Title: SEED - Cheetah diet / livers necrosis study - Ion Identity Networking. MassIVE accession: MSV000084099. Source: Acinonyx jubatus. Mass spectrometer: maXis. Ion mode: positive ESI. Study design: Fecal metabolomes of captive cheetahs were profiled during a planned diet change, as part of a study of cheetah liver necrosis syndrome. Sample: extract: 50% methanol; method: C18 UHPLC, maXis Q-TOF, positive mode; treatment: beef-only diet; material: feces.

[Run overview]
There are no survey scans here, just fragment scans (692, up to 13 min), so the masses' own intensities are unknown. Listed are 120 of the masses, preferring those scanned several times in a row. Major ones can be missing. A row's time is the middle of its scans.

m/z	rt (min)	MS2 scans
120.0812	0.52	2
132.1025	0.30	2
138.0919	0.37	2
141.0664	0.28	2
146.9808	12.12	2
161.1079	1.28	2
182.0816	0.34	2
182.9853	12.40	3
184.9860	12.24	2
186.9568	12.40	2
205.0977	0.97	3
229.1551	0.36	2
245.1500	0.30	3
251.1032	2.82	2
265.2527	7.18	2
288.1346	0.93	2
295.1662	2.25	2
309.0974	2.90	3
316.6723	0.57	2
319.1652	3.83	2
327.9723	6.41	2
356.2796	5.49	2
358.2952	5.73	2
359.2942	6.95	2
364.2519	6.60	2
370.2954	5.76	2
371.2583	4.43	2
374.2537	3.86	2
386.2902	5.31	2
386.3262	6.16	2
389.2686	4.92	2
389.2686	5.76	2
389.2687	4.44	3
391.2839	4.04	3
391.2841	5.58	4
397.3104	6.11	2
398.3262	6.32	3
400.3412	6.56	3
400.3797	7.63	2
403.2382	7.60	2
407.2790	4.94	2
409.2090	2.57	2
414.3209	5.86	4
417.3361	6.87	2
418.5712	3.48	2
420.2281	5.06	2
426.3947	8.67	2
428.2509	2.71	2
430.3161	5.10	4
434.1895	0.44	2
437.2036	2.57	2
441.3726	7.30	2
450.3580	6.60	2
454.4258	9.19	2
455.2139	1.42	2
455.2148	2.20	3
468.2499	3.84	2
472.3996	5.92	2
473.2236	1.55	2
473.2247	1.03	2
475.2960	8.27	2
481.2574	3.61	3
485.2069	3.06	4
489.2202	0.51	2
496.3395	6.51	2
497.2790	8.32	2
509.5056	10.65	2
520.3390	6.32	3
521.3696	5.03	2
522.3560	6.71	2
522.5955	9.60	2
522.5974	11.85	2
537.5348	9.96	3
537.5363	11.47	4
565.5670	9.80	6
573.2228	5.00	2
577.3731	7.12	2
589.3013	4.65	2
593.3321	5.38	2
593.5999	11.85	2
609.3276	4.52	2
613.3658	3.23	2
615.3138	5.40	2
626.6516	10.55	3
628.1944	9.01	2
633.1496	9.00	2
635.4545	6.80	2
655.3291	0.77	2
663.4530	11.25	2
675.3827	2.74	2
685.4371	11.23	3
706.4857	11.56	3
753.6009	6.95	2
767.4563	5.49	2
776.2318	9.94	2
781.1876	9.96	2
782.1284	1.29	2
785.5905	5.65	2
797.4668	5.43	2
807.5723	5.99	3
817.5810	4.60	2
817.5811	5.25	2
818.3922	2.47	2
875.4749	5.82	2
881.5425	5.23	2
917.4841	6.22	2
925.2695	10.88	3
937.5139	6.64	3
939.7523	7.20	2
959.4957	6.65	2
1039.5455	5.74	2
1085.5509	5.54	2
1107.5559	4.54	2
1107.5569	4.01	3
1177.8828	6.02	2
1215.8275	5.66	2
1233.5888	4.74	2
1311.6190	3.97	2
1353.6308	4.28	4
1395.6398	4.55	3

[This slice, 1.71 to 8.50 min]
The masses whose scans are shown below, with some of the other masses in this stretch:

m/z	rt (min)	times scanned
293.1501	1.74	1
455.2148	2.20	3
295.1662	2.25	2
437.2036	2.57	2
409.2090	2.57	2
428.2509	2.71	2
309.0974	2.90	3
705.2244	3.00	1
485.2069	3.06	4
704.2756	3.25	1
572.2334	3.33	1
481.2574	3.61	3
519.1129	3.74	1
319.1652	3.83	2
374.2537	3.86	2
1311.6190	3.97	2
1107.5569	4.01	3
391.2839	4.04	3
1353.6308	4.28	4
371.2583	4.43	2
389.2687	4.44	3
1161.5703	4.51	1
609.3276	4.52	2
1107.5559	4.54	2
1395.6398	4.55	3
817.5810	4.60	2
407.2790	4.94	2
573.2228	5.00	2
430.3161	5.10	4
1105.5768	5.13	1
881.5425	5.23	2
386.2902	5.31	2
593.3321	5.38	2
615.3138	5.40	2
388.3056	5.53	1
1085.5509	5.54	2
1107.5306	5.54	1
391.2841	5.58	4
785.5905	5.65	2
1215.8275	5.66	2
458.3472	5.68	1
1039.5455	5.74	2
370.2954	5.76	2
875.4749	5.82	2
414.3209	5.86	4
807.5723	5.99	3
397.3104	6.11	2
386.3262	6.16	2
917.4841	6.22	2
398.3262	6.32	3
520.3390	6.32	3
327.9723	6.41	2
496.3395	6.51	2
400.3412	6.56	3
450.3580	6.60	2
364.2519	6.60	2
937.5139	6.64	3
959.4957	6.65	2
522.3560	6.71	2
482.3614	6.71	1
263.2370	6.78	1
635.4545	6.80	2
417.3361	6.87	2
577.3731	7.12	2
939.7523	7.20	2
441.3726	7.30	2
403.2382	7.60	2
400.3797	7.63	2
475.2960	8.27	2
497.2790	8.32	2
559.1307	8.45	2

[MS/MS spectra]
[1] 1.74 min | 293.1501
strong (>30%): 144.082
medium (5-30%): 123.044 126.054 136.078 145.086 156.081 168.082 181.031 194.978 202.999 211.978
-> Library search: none. Tentative formulas, best first: C15H21N2O4+, score 0.59. Top candidate: [M+H]+ of C15H20N2O4. If C15H21N2O4+: assigned ions: 168.082 C12H10N+, 156.081 C11H10N+, 144.082 C10H10N+, 123.044 C7H7O2+.

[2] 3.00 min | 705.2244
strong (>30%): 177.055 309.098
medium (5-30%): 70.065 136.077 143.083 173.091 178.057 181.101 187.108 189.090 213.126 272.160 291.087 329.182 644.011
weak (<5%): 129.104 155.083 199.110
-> Ion formula probably C30H41O19+. This scan alone may not settle the call. Estimated probability 0.76.
Assigned peaks:
  m/z 329.182 C13H29O9+
  m/z 309.098 C15H17O7+
  m/z 291.087 C15H15O6+
  m/z 181.101 C14H13+
  m/z 177.055 C10H9O3+

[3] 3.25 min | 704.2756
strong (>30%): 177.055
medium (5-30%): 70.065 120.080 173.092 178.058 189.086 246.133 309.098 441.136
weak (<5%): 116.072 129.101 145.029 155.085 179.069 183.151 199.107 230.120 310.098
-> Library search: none. No confident formula. Fragments with one fitting formula: 173.092 C7H13N2O3+, 120.080 C8H10N+, 70.065 C4H8N+.

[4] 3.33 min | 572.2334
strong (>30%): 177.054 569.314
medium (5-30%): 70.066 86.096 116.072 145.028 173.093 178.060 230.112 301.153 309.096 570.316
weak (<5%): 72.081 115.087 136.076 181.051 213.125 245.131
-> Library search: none. No confident formula. Fragments with one fitting formula: 86.096 C5H12N+, 70.066 C4H8N+.

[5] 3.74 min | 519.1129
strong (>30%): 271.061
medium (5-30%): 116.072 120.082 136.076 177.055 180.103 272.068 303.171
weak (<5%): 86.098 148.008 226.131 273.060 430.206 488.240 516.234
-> The ion is C24H23O13+. Estimated probability 0.95.
Assigned peaks:
  m/z 273.060 C11H13O8+
  m/z 271.061 C15H11O5+
  m/z 177.055 C10H9O3+
Chance of each structure:
  Pelargonidin 3-O-(6-O-malonyl-glucoside), O=C(O)CC(=O)OCC1OC(Oc2cc3c(O)cc(O)cc3[o+]c2-c2ccc(O)cc2)C(O)C(O)C1O as [M]+, p=10%
  O=C(O)CC(=O)OCC1OC(Oc2cc(O)c3c(=O)cc(-c4ccc(O)cc4)oc3c2)C(O)C(O)C1O as [M+H]+, p=3%
  something else, p=87%

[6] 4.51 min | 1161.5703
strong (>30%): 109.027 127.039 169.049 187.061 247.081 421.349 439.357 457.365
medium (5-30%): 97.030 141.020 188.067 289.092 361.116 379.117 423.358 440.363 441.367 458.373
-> Likely formula C56H88O25 ([M+H]+, ion C56H89O25+). Estimated probability 0.83.
Assigned peaks:
  m/z 440.363 C30H48O2+•
  m/z 439.357 C30H47O2+
  m/z 421.349 C30H45O+
  m/z 379.117 C22H19O6+
  m/z 289.092 C12H17O8+
  m/z 247.081 C10H15O7+
  m/z 187.061 C8H11O5+
  m/z 169.049 C8H9O4+
  m/z 127.039 C6H7O3+

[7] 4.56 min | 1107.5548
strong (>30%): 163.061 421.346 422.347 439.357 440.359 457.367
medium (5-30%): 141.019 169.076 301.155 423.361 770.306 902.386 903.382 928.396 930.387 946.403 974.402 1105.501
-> Tentatively Soyasaponin A2, CC1(C)CC2C3=CCC4C5(C)CCC(OC6OC(C(=O)O)C(O)C(O)C6OC6OC(CO)C(O)C(O)C6O)C(C)(CO)C5CCC4(C)C3(C)CCC2(C)C(OC2OCC(O)C(OC3OC(CO)C(O)C(O)C3O)C2O)C1O or a related isomer (C53H86O24, [M+H]+). This scan alone may not settle the call. Estimated probability 0.53.
Assigned peaks:
  m/z 946.403 C44H66O22+•
  m/z 457.367 C30H49O3+
  m/z 439.357 C30H47O2+
  m/z 423.361 C30H47O+
  m/z 421.346 C30H45O+
  m/z 163.061 C6H11O5+
  m/z 141.019 C6H5O4+

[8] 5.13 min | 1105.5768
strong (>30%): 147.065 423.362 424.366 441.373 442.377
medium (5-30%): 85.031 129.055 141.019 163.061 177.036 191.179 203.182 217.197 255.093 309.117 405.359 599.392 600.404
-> Likely formula C54H88O23 ([M+H]+, ion C54H89O23+). Estimated probability 0.92.
Assigned peaks:
  m/z 441.373 C30H49O2+
  m/z 423.362 C30H47O+
  m/z 405.359 C23H49O5+
  m/z 309.117 C12H21O9+
  m/z 191.179 C14H23+
  m/z 163.061 C6H11O5+
  m/z 147.065 C6H11O4+
  m/z 141.019 C6H5O4+
  m/z 129.055 C6H9O3+
Chance of each structure for C54H88O23 [M+H]+:
  Primulic acid, CC1OC(OC2C(OC3CCC4(C)C(CCC5(C)C4CC=C4C6CC(C)(C)CCC6(CO)C(O)CC45C)C3(C)C)OC(C(=O)O)C(OC3OC(COC4OC(CO)C(O)C(O)C4O)C(O)C(O)C3O)C2O)C(O)C(O)C1O, p=9%
  CC1OC(OC2C(OC3OC(CO)C(O)C(O)C3OC3OC(CO)C(O)C(O)C3O)OC(C(=O)OC3CCC4(C)C(CCC5(C)C4CC=C4C6CC(C)(C)CCC6(CO)C(O)CC45C)C3(C)C)C(O)C2O)C(O)C(O)C1O, p=7%
  CC1OC(OC2C(OC3C(OC4C(OC5CCC6(C)C(CCC7(C)C6CC=C6C8CC(C)(C)CC(O)C8(C)CCC67C)C5(C)CO)OC(C(=O)O)C(O)C4O)OC(CO)C(O)C3O)OC(CO)C(O)C2O)C(O)C(O)C1O, p=5%
  Comploside II, CC1OC(OC2C(OC3C(OC4CCC5(C)C(CCC6(C)C5CC=C5C7CC(C)(C)CC(OC8OC(CO)C(O)C(O)C8O)C7(C)CCC56C)C4(C)CO)OC(C(=O)O)C(O)C3O)OC(CO)C(O)C2O)C(O)C(O)C1O, p=5%
  something else, p=74%

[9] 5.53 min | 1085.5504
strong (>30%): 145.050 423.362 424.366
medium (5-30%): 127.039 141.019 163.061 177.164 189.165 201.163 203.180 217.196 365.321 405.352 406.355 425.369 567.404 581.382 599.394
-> Likely CC1=C(O)C(=O)CC(OC2CC(C)(C)CC3C4=CCC5C6(C)CCC(OC7OC(C(=O)O)C(O)C(O)C7OC7OC(CO)C(O)C(O)C7OC7OC(CO)C(O)C(O)C7O)C(C)(CO)C6CCC5(C)C4(C)CCC23C)O1 or a close isomer (C54H84O22, [M+H]+). Estimated probability 0.70.
Assigned peaks:
  m/z 599.394 C36H55O7+
  m/z 423.362 C30H47O+
  m/z 405.352 C30H45+
  m/z 365.321 C27H41+
  m/z 217.196 C16H25+
  m/z 203.180 C15H23+
  m/z 201.163 C15H21+
  m/z 189.165 C14H21+
  m/z 177.164 C13H21+
  m/z 163.061 C6H11O5+
  m/z 145.050 C6H9O4+
  m/z 141.019 C6H5O4+
  m/z 127.039 C6H7O3+

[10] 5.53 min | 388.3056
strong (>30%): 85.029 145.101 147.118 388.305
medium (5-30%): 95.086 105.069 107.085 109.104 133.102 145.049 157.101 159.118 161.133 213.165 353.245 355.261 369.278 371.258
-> Level 3: CAR 14:0;O | C21H41NO5 | [M+H]+.
Assigned peaks:
  m/z 388.305 C21H42NO5+ (precursor)
  m/z 213.165 C16H21+
  m/z 161.133 C12H17+
  m/z 159.118 C12H15+
  m/z 157.101 C12H13+
  m/z 147.118 C11H15+
  m/z 145.101 C11H13+
  m/z 145.049 C6H9O4+
  m/z 133.102 C10H13+
  m/z 107.085 C8H11+
  m/z 95.086 C7H11+
  m/z 85.029 C4H5O2+

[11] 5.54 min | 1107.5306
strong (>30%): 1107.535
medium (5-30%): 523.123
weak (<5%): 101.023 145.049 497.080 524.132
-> Elutes with scan 9, and together they fit one molecule, C54H84O22, as [M+H]+ there and [M+Na]+ here. The ion is then C54H84NaO22+.

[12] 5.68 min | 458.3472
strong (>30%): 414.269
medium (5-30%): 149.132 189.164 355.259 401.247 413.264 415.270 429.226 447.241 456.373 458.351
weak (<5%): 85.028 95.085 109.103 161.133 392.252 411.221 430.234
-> Ion formula probably C25H48NO6+. Some main peaks are unassigned, so the spectrum may be mixed.

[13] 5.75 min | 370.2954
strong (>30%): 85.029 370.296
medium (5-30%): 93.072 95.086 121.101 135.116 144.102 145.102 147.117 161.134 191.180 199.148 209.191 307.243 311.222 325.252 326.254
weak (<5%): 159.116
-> acylcarnitine; CAR 14:1; C21H39NO4; [M+H]+.
Assigned peaks:
  m/z 370.296 C21H40NO4+ (precursor)
  m/z 311.222 C18H31O4+
  m/z 209.191 C14H25O+
  m/z 199.148 C15H19+
  m/z 191.180 C14H23+
  m/z 159.116 C12H15+
  m/z 147.117 C11H15+
  m/z 145.102 C11H13+
  m/z 144.102 C7H14NO2+
  m/z 135.116 C10H15+
  m/z 121.101 C9H13+
  m/z 95.086 C7H11+
  m/z 85.029 C4H5O2+

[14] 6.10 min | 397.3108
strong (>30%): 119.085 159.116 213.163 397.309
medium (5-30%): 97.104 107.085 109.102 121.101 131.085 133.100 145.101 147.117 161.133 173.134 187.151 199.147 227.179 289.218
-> The ion is C27H41O2+. Estimated probability 1.00. Likely class: Steroids and steroid derivatives.
Assigned peaks:
  m/z 397.309 C27H41O2+ (precursor)
  m/z 289.218 C19H29O2+
  m/z 227.179 C17H23+
  m/z 213.163 C16H21+
  m/z 199.147 C15H19+
  m/z 173.134 C13H17+
  m/z 161.133 C12H17+
  m/z 147.117 C11H15+
  m/z 145.101 C11H13+
  m/z 131.085 C10H11+
  m/z 121.101 C9H13+
  m/z 119.085 C9H11+
  m/z 109.102 C8H13+
  m/z 107.085 C8H11+

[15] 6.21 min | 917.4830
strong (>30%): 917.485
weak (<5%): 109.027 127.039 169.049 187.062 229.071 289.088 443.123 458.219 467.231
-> Ion formula probably C47H74NaO16+. This scan alone may not settle the call. Estimated probability 0.73.
Assigned peaks:
  m/z 917.485 C47H74NaO16+ (precursor)
  m/z 467.231 C24H35O9+
  m/z 229.071 C10H13O6+
  m/z 169.049 C8H9O4+
  m/z 127.039 C6H7O3+
  m/z 109.027 C4H6NaO2+

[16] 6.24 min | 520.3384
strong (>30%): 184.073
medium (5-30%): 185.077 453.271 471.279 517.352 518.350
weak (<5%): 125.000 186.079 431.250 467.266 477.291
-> Probably LPC 18:2, C26H50NO7P, as [M+H]+. This scan alone may not settle the call. Estimated probability 0.71.
Assigned peaks:
  m/z 184.073 C5H15NO4P+

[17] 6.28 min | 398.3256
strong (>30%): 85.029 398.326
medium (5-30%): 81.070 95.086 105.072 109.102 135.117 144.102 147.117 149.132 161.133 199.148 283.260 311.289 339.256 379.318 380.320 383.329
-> acylcarnitine; CAR 16:1; C23H43NO4; [M+H]+.
Assigned peaks:
  m/z 398.326 C23H44NO4+ (precursor)
  m/z 339.256 C20H35O4+
  m/z 199.148 C15H19+
  m/z 161.133 C12H17+
  m/z 149.132 C11H17+
  m/z 147.117 C11H15+
  m/z 144.102 C7H14NO2+
  m/z 135.117 C10H15+
  m/z 109.102 C8H13+
  m/z 95.086 C7H11+
  m/z 85.029 C4H5O2+
  m/z 81.070 C6H9+

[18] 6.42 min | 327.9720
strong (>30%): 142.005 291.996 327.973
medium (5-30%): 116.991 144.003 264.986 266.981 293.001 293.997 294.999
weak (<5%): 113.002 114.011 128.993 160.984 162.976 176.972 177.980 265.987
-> Likely formula C9H5Cl2F6NO ([M+H]+, ion C9H6Cl2F6NO+). Estimated probability 0.89.
Assigned peaks:
  m/z 327.973 C9H6Cl2F6NO+ (precursor)
  m/z 291.996 C9H5ClF6NO+
  m/z 264.986 C8H4ClF6O+
  m/z 177.980 C7H2ClF3+•
  m/z 176.972 C7HClF3+
  m/z 162.976 C6H2ClF2O+
  m/z 144.003 C3H5ClF2NO+
  m/z 142.005 C6H5ClNO+
  m/z 128.993 C3H4ClF2O+
  m/z 116.991 C5H3ClF+
Chance of each structure for C9H5Cl2F6NO [M+H]+:
  2,5-dichloro-4-(1,1,2,3,3,3-hexafluoropropoxy)aniline, Nc1cc(Cl)c(OC(F)(F)C(F)C(F)(F)F)cc1Cl, p=48%
  Nc1c(Cl)cc(OC(F)(F)C(F)C(F)(F)F)cc1Cl (in silico), p=3%
  something else, p=49%

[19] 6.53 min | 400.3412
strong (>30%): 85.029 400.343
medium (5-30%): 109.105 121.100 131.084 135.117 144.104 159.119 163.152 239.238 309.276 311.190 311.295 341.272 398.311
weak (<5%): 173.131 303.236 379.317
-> The ion is C23H46NO4+. Estimated probability 0.96. Likely class: Fatty Acyls. This scan alone may not settle the call.
Assigned peaks:
  m/z 400.343 C23H46NO4+ (precursor)
  m/z 311.295 C20H39O2+
  m/z 239.238 C16H31O+
  m/z 135.117 C10H15+
  m/z 85.029 C4H5O2+

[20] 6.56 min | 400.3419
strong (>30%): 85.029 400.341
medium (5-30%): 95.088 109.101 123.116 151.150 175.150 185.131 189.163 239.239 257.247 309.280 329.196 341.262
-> The ion is C23H46NO4+. This scan alone may not settle the call. Estimated probability 0.98.
Assigned peaks:
  m/z 400.341 C23H46NO4+ (precursor)
  m/z 309.280 C20H37O2+
  m/z 257.247 C16H33O2+
  m/z 239.239 C16H31O+
  m/z 109.101 C8H13+
  m/z 85.029 C4H5O2+

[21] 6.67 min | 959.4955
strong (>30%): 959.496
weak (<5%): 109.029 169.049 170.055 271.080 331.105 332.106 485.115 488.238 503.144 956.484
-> Ion formula probably C49H76NaO17+. This scan alone may not settle the call. Estimated probability 0.84.
Assigned peaks:
  m/z 959.496 C49H76NaO17+ (precursor)
  m/z 332.106 C21H16O4+•
  m/z 331.105 C14H19O9+
  m/z 271.080 C10H16NaO7+
  m/z 109.029 C6H5O2+

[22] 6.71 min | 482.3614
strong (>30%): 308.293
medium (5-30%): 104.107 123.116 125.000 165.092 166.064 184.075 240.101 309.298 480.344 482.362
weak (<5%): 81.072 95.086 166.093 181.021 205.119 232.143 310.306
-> The ion is C24H53NO6P+.

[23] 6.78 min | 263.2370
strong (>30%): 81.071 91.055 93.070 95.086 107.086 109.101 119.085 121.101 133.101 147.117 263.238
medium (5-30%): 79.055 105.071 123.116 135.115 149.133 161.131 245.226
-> The ion is C18H31O+. Estimated probability 1.00. Likely class: Fatty Acyls.
Assigned peaks:
  m/z 263.238 C18H31O+ (precursor)
  m/z 245.226 C18H29+
  m/z 149.133 C11H17+
  m/z 147.117 C11H15+
  m/z 133.101 C10H13+
  m/z 121.101 C9H13+
  m/z 119.085 C9H11+
  m/z 109.101 C8H13+
  m/z 107.086 C8H11+
  m/z 105.071 C8H9+
  m/z 95.086 C7H11+
  m/z 93.070 C7H9+
  m/z 91.055 C7H7+
  m/z 81.071 C6H9+
  m/z 79.055 C6H7+

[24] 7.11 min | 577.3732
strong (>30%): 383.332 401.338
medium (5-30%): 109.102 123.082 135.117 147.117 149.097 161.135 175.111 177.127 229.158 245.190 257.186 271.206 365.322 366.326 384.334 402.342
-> Ion formula probably C33H53O8+. This spectrum alone may not be enough to confirm it. Estimated probability 0.59.
Assigned peaks:
  m/z 383.332 C27H43O+
  m/z 365.322 C27H41+
  m/z 271.206 C19H27O+
  m/z 245.190 C17H25O+
  m/z 229.158 C16H21O+
  m/z 175.111 C12H15O+
  m/z 149.097 C10H13O+
  m/z 147.117 C11H15+
  m/z 135.117 C10H15+
  m/z 109.102 C8H13+

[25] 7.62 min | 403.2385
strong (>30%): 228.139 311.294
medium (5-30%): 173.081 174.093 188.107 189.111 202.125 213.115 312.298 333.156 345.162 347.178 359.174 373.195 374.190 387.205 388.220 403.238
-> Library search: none. No confident formula. Precursor loses C4H8 to 347.178.

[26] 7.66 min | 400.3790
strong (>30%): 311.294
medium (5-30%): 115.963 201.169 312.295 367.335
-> The ion is C24H50NO3+. This scan alone may not settle the call. Estimated probability 0.96.
Assigned peaks:
  m/z 311.294 C20H39O2+

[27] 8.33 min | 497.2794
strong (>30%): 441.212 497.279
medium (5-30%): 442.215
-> Ion formula probably C28H43NaO4P+. This ion alone may not settle the call.

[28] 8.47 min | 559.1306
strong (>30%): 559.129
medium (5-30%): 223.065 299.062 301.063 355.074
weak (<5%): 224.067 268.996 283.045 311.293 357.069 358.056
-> Reads as siloxane background ion. This scan alone may not settle the call. Estimated probability 0.92.

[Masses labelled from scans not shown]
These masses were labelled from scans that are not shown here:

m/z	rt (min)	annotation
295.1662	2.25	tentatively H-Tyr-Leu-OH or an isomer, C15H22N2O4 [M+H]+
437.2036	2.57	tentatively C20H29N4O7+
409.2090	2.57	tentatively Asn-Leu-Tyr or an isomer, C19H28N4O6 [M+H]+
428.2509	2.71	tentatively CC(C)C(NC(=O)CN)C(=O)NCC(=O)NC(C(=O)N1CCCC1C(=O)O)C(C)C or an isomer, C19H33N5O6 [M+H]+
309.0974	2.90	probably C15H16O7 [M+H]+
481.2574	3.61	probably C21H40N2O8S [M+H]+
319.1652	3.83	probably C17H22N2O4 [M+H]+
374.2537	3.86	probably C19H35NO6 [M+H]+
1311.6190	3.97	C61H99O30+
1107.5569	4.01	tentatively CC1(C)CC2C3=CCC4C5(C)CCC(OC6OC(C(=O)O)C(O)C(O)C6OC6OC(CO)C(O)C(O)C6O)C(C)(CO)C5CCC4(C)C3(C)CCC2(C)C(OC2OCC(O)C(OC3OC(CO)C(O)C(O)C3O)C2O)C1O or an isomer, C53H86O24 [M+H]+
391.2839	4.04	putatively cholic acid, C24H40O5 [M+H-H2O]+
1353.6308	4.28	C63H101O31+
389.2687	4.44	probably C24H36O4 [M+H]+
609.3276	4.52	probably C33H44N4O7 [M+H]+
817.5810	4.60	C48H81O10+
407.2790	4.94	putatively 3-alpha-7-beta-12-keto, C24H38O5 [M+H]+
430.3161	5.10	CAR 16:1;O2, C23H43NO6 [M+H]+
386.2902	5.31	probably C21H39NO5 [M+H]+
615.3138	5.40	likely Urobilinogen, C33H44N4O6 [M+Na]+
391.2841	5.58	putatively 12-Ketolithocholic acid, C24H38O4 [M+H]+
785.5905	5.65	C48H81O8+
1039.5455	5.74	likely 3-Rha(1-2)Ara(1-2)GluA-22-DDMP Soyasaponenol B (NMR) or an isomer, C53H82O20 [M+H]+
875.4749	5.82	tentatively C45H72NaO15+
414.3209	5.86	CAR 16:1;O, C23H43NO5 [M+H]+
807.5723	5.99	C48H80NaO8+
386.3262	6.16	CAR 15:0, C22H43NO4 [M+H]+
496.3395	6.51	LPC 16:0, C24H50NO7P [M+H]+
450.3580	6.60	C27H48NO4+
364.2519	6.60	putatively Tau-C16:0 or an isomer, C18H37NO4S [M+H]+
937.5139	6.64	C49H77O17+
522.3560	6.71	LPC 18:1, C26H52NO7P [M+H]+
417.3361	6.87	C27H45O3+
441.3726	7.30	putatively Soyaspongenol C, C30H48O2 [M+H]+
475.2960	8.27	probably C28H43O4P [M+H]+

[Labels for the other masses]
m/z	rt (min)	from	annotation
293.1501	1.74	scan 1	unlabelled
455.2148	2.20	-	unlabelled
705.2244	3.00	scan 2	tentatively C30H41O19+
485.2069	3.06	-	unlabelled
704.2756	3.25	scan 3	unlabelled
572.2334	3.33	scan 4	unlabelled
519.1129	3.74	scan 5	C24H23O13+
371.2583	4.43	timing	probably [M+H-H2O]+ of the molecule that gives 389.2687 (C24H36O4)
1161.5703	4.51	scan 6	probably C56H88O25 [M+H]+
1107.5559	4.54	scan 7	tentatively Soyasaponin A2 or an isomer, C53H86O24 [M+H]+
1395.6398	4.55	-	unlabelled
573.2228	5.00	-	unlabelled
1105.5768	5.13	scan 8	probably C54H88O23 [M+H]+
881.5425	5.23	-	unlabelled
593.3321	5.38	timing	probably [M+H]+ of the molecule that gives 615.3138 (likely Urobilinogen)
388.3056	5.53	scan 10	CAR 14:0;O, C21H41NO5 [M+H]+
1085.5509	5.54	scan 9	likely CC1=C(O)C(=O)CC(OC2CC(C)(C)CC3C4=CCC5C6(C)CCC(OC7OC(C(=O)O)C(O)C(O)C7OC7OC(CO)C(O)C(O)C7OC7OC(CO)C(O)C(O)C7O)C(C)(CO)C6CCC5(C)C4(C)CCC23C)O1 or an isomer, C54H84O22 [M+H]+
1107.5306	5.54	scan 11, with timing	probably [M+Na]+ of the molecule that gives 1085.5509 (C54H84O22)
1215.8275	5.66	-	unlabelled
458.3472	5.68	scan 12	tentatively C25H48NO6+ (the spectrum may be mixed)
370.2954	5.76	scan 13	CAR 14:1, C21H39NO4 [M+H]+
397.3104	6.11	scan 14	C27H41O2+
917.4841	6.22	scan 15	tentatively C47H74NaO16+
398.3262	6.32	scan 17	CAR 16:1, C23H43NO4 [M+H]+
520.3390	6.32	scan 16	likely LPC 18:2, C26H50NO7P [M+H]+
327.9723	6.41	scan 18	probably C9H5Cl2F6NO [M+H]+
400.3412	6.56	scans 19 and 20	probably C23H46NO4+
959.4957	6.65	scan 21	tentatively C49H76NaO17+
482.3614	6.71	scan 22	probably C24H53NO6P+
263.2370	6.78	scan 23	C18H31O+
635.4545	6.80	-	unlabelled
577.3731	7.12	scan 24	tentatively C33H53O8+
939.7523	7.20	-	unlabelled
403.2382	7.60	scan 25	unlabelled
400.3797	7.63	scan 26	probably C24H50NO3+
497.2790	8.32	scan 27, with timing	probably [M+Na]+ of the molecule that gives 475.2960 (C28H43O4P)
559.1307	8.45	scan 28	probably a siloxane background ion

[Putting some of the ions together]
- At 4.44 min, 2 masses probably come from one molecule, C24H36O4: 389.2687 [M+H]+ and 371.2583 [M+H-H2O]+.
- At 5.40 min, 2 masses probably come from one molecule, likely Urobilinogen (C33H44N4O6): 615.3138 [M+Na]+ and 593.3321 [M+H]+.
- At 5.54 min, 2 masses probably come from one molecule, likely CC1=C(O)C(=O)CC(OC2CC(C)(C)CC3C4=CCC5C6(C)CCC(OC7OC(C(=O)O)C(O)C(O)C7OC7OC(CO)C(O)C(O)C7OC7OC(CO)C(O)C(O)C7O)C(C)(CO)C6CCC5(C)C4(C)CCC23C)O1 or an isomer (C54H84O22): 1085.5509 [M+H]+ and 1107.5306 [M+Na]+.
- At 8.27 min, 2 masses probably come from one molecule, C28H43O4P: 475.2960 [M+H]+ and 497.2790 [M+Na]+.